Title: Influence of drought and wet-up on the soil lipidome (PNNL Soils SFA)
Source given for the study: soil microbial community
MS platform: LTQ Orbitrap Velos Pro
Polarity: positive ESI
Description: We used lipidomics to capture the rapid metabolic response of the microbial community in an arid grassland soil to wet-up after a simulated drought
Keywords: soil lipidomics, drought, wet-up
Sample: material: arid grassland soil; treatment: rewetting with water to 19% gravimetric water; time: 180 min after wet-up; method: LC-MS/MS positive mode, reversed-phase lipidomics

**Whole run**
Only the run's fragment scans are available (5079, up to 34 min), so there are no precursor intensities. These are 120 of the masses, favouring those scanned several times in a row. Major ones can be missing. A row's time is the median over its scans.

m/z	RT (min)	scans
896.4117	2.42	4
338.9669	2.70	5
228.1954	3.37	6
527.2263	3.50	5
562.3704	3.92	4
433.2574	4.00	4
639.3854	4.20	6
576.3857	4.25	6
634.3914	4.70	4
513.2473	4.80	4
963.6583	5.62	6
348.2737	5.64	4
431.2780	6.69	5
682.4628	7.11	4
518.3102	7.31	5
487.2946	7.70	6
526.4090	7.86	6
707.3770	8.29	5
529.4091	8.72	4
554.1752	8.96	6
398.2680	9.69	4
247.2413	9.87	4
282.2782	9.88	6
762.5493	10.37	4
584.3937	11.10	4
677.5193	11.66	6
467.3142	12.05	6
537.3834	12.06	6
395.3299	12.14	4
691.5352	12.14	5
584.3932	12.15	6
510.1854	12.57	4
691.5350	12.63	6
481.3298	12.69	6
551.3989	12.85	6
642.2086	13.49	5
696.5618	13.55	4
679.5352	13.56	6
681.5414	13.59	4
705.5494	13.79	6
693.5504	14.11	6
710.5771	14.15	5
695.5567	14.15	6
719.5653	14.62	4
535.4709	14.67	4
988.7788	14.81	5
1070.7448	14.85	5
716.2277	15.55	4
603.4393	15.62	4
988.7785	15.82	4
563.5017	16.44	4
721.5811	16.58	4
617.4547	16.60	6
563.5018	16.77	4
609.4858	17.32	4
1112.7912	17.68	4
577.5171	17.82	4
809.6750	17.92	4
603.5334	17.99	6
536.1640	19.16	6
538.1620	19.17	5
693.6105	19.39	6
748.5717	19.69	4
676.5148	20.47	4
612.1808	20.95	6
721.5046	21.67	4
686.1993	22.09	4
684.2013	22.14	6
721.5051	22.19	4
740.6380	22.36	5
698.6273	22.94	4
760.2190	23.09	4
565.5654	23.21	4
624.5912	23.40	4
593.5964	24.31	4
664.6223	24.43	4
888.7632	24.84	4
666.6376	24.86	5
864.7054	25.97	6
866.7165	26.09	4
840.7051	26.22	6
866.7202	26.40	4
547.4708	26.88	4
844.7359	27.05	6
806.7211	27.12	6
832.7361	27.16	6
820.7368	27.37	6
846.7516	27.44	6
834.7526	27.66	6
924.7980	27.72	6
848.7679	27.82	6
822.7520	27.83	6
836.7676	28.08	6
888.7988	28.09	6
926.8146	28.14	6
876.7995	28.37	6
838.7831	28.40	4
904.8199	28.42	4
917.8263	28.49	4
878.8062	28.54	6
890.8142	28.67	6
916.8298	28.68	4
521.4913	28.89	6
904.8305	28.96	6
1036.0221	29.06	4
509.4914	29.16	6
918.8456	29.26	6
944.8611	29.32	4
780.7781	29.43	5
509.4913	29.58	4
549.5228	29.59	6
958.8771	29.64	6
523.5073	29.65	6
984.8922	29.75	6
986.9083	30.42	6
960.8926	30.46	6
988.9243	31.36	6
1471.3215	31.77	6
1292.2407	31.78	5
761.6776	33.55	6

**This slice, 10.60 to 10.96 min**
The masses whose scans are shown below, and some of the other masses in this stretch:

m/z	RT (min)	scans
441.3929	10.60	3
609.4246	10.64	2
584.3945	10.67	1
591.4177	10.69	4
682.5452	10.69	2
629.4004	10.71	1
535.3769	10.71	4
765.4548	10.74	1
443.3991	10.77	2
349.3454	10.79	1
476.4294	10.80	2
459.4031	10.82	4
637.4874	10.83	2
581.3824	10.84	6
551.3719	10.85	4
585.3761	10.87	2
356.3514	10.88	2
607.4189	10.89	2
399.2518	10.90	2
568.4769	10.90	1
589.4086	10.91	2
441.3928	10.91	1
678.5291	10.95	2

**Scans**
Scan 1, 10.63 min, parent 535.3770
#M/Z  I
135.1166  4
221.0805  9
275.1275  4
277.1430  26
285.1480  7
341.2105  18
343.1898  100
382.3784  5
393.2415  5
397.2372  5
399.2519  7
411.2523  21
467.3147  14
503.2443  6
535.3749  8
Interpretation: Tentative composition C35H51O4+. Likely class: Prenol lipids.
Fragment ions: 135.1166 C10H15+; 221.0805 C12H13O4+; 275.1275 C16H19O4+; 277.1430 C16H21O4+; 285.1480 C18H21O3+; 341.2105 C22H29O3+ (loss of C13H22O); 343.1898 C21H27O4+ (loss of C14H24); 393.2415 C26H33O3+ (loss of C9H18O); 397.2372 C25H33O4+ (loss of C10H18); 399.2519 C25H35O4+ (loss of C10H16); 411.2523 C26H35O4+ (loss of C9H16); 467.3147 C30H43O4+ (loss of C5H8); 535.3749 C35H51O4+ precursor

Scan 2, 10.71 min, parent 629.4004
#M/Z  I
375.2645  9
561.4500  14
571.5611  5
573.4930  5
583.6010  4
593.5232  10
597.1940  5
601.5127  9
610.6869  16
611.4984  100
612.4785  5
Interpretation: Tentative composition C35H58NaO8+. Another ion of the same compound would help confirm this.

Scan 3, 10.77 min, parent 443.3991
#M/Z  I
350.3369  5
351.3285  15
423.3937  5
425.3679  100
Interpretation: Tentative composition C27H53O4+. What was isolated is the M+2 isotope of that ion.

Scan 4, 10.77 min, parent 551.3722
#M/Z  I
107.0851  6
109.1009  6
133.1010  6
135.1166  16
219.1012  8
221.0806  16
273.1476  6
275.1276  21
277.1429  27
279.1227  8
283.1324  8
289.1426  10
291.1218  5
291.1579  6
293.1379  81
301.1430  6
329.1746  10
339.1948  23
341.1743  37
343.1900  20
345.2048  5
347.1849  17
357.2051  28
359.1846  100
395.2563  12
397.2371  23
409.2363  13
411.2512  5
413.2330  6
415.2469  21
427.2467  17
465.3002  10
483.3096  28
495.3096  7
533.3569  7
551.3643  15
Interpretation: Tentative composition C35H51O5+.
Fragment ions: 107.0851 C8H11+; 109.1009 C8H13+; 133.1010 C10H13+; 135.1166 C10H15+; 219.1012 C13H15O3+; 221.0806 C12H13O4+; 273.1476 C17H21O3+; 275.1276 C16H19O4+; 277.1429 C16H21O4+; 279.1227 C15H19O5+; 283.1324 C18H19O3+; 289.1426 C17H21O4+; 291.1218 C16H19O5+; 291.1579 C17H23O4+; 293.1379 C16H21O5+; 301.1430 C18H21O4+; 329.1746 C20H25O4+; 339.1948 C22H27O3+; 341.1743 C21H25O4+; 343.1900 C21H27O4+; 345.2048 C21H29O4+; 347.1849 C20H27O5+; 357.2051 C22H29O4+ (loss of C13H22O); 359.1846 C21H27O5+ (loss of C14H24); 395.2563 C26H35O3+ (loss of C9H16O2); 397.2371 C25H33O4+ (loss of C10H18O); 409.2363 C26H33O4+ (loss of C9H18O); 411.2512 C26H35O4+ (loss of C9H16O); 415.2469 C25H35O5+ (loss of C10H16); 427.2467 C26H35O5+ (loss of C9H16); 465.3002 C30H41O4+ (loss of C5H10O); 483.3096 C30H43O5+ (loss of C5H8); 495.3096 C31H43O5+ (loss of C4H8)

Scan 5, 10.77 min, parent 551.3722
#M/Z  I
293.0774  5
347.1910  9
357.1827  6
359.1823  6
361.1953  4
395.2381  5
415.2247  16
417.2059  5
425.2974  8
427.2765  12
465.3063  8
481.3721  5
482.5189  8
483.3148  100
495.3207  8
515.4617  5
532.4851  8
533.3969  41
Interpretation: Tentative composition C35H51O5+. A better scan would help confirm this.

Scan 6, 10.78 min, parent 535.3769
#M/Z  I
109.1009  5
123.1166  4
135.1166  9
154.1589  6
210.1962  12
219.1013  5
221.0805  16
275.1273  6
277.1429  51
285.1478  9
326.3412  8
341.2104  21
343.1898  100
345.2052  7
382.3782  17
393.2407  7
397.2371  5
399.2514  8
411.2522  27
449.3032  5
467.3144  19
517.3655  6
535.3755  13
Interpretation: Tentative composition C35H51O4+. Likely class: Prenol lipids.
Fragment ions: 109.1009 C8H13+; 123.1166 C9H15+; 135.1166 C10H15+; 219.1013 C13H15O3+; 221.0805 C12H13O4+; 275.1273 C16H19O4+; 277.1429 C16H21O4+; 285.1478 C18H21O3+; 341.2104 C22H29O3+ (loss of C13H22O); 343.1898 C21H27O4+ (loss of C14H24); 345.2052 C21H29O4+ (loss of C14H22); 393.2407 C26H33O3+ (loss of C9H18O); 397.2371 C25H33O4+ (loss of C10H18); 399.2514 C25H35O4+ (loss of C10H16); 411.2522 C26H35O4+ (loss of C9H16); 449.3032 C30H41O3+ (loss of C5H10O); 467.3144 C30H43O4+ (loss of C5H8); 517.3655 C35H49O3+ (loss of H2O); 535.3755 C35H51O4+ precursor

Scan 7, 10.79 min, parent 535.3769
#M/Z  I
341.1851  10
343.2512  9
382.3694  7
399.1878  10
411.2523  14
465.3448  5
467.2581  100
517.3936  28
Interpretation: Tentative composition C35H51O4+. A better scan would help confirm this. Some main peaks are unassigned, so the spectrum may be mixed.

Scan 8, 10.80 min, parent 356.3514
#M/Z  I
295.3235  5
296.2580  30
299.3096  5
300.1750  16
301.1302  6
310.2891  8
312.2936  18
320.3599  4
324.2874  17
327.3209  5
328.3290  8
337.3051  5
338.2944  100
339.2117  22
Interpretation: Tentative composition C22H46NO2+.

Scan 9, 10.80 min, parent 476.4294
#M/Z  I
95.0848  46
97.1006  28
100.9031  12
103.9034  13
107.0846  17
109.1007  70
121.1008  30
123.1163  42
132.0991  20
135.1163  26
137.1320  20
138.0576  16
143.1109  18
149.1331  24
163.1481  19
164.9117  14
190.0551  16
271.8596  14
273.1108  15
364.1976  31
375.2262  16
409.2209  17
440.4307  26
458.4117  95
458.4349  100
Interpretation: Low-mass fragments fit 163.1481 C12H19+, 137.1320 C10H17+, 135.1163 C10H15+, 123.1163 C9H15+, 121.1008 C9H13+, 109.1007 C8H13+, 107.0846 C8H11+, 97.1006 C7H13+, 95.0848 C7H11+. No confident formula. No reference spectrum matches.

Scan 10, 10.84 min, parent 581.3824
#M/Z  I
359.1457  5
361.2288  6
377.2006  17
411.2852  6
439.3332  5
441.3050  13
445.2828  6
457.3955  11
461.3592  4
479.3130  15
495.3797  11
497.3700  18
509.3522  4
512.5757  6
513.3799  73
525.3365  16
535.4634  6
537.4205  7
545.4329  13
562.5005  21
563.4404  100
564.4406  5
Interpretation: Tentative composition C36H53O6+. A better scan would help confirm this. Some main peaks are unassigned, so the spectrum may be mixed.

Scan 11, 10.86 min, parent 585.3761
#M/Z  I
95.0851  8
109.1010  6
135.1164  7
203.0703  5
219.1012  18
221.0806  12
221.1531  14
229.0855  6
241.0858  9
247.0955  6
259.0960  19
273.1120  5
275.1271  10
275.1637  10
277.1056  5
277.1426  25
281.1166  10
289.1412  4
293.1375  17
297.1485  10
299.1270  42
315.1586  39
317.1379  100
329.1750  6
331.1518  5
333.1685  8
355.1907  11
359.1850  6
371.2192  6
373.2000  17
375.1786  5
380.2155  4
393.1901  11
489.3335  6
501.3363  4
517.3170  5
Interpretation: Tentative composition C35H53O7+.
Fragment ions: 95.0851 C7H11+; 109.1010 C8H13+; 135.1164 C10H15+; 203.0703 C12H11O3+; 219.1012 C13H15O3+; 221.0806 C12H13O4+; 221.1531 C14H21O2+; 229.0855 C14H13O3+; 241.0858 C15H13O3+; 247.0955 C14H15O4+; 259.0960 C15H15O4+; 273.1120 C16H17O4+; 275.1271 C16H19O4+; 275.1637 C17H23O3+; 277.1056 C15H17O5+; 277.1426 C16H21O4+; 281.1166 C18H17O3+; 293.1375 C16H21O5+; 297.1485 C19H21O3+; 299.1270 C18H19O4+; 315.1586 C19H23O4+; 317.1379 C18H21O5+; 329.1750 C20H25O4+; 333.1685 C19H25O5+; 355.1907 C22H27O4+; 359.1850 C21H27O5+; 373.2000 C22H29O5+; 375.1786 C21H27O6+; 393.1901 C21H29O7+ (loss of C14H24); 489.3335 C33H45O3+; 501.3363 C34H45O3+

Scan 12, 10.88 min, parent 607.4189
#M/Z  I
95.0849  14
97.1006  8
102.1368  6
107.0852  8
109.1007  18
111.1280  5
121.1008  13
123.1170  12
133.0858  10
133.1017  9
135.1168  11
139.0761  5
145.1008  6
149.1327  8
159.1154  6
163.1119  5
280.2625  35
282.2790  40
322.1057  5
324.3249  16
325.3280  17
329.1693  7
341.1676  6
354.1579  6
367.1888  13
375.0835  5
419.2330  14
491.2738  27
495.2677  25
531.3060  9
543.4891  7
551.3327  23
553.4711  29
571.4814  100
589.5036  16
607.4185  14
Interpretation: Tentative composition C35H59O8+. A better scan would help confirm this. Some main peaks are unassigned, so the spectrum may be mixed.

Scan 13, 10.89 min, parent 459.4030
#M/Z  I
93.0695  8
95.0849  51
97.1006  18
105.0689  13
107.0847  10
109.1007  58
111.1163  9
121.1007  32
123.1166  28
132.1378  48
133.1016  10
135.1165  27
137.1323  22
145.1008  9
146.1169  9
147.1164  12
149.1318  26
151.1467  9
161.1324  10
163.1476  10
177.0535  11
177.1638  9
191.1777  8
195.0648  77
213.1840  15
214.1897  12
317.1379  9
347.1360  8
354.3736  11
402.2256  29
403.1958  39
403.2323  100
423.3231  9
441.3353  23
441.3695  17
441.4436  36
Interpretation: Tentative composition C27H55O5+. A better scan would help confirm this.

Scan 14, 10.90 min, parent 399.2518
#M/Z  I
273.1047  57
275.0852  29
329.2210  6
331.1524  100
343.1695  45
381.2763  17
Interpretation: The ion is C25H35O4+. A better scan would help confirm this. Some main peaks are unassigned, so the spectrum may be mixed.

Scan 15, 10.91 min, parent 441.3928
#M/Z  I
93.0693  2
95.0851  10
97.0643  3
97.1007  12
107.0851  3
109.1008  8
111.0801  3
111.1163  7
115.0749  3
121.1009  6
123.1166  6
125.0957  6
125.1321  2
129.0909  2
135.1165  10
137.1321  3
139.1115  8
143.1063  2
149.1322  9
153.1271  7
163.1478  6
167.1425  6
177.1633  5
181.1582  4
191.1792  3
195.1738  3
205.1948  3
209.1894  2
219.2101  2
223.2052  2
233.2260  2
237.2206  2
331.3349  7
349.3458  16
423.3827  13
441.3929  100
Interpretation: Tentatively the lipid MG 24:1 (C27H52O4, [M+H]+).
Fragment ions: 93.0693 C7H9+; 95.0851 C7H11+; 97.0643 C6H9O+; 97.1007 C7H13+; 107.0851 C8H11+; 109.1008 C8H13+; 111.0801 C7H11O+; 111.1163 C8H15+; 115.0749 C6H11O2+; 121.1009 C9H13+; 123.1166 C9H15+; 125.0957 C8H13O+; 125.1321 C9H17+; 129.0909 C7H13O2+; 135.1165 C10H15+; 137.1321 C10H17+; 139.1115 C9H15O+; 143.1063 C8H15O2+; 149.1322 C11H17+; 153.1271 C10H17O+; 163.1478 C12H19+; 167.1425 C11H19O+; 177.1633 C13H21+; 181.1582 C12H21O+; 191.1792 C14H23+; 195.1738 C13H23O+; 205.1948 C15H25+; 209.1894 C14H25O+; 219.2101 C16H27+; 223.2052 C15H27O+; 233.2260 C17H29+; 237.2206 C16H29O+; 331.3349 C24H43+; 349.3458 C24H45O+ (loss of C3H8O3); 423.3827 C27H51O3+ (loss of H2O); 441.3929 C27H53O4+ precursor

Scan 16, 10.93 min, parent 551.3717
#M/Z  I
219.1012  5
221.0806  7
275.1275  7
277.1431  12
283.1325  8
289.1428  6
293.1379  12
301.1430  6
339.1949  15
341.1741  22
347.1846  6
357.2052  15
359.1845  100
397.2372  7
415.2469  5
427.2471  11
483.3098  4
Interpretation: C35H51O5+; most likely C35H50O5 as [M+H]+. No structure assigned.
Fragment ions: 219.1012 C13H15O3+; 221.0806 C12H13O4+; 275.1275 C16H19O4+; 277.1431 C16H21O4+; 283.1325 C18H19O3+; 289.1428 C17H21O4+; 293.1379 C16H21O5+; 301.1430 C18H21O4+; 339.1949 C22H27O3+; 341.1741 C21H25O4+; 347.1846 C20H27O5+; 357.2052 C22H29O4+ (loss of C13H22O); 359.1845 C21H27O5+ (loss of C14H24); 397.2372 C25H33O4+ (loss of C10H18O); 415.2469 C25H35O5+ (loss of C10H16); 427.2471 C26H35O5+ (loss of C9H16); 483.3098 C30H43O5+ (loss of C5H8)

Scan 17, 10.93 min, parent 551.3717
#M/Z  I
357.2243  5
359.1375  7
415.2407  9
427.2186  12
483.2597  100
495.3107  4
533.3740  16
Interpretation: Tentative composition C35H51O5+. A better scan would help confirm this. Some main peaks are unassigned, so the spectrum may be mixed.

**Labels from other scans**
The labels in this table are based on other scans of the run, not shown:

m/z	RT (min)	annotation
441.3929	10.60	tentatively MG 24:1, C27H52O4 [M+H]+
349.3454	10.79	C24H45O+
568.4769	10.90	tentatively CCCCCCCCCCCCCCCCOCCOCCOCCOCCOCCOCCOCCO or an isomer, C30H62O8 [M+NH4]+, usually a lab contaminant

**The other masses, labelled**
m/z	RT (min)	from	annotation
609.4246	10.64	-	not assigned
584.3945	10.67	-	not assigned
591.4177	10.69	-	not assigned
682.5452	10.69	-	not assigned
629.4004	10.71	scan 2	tentatively C35H58NaO8+
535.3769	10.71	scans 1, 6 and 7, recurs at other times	tentatively C35H51O4+ (perhaps background, or a peak's tail)
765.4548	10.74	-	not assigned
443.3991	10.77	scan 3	perhaps an isotope peak of C27H53O4+
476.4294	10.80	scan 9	not assigned
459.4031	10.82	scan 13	tentatively C27H55O5+
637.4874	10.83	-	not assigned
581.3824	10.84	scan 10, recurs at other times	tentatively C36H53O6+ (the spectrum may be mixed) (perhaps background, or a peak's tail)
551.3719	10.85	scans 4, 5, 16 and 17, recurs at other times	probably C35H50O5 [M+H]+ (perhaps background, or a peak's tail)
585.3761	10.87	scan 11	tentatively C35H53O7+
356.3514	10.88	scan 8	tentatively C22H46NO2+
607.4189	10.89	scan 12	tentatively C35H59O8+ (the spectrum may be mixed)
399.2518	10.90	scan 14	probably C25H35O4+ (the spectrum may be mixed)
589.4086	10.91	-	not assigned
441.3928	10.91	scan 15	tentatively MG 24:1, C27H52O4 [M+H]+
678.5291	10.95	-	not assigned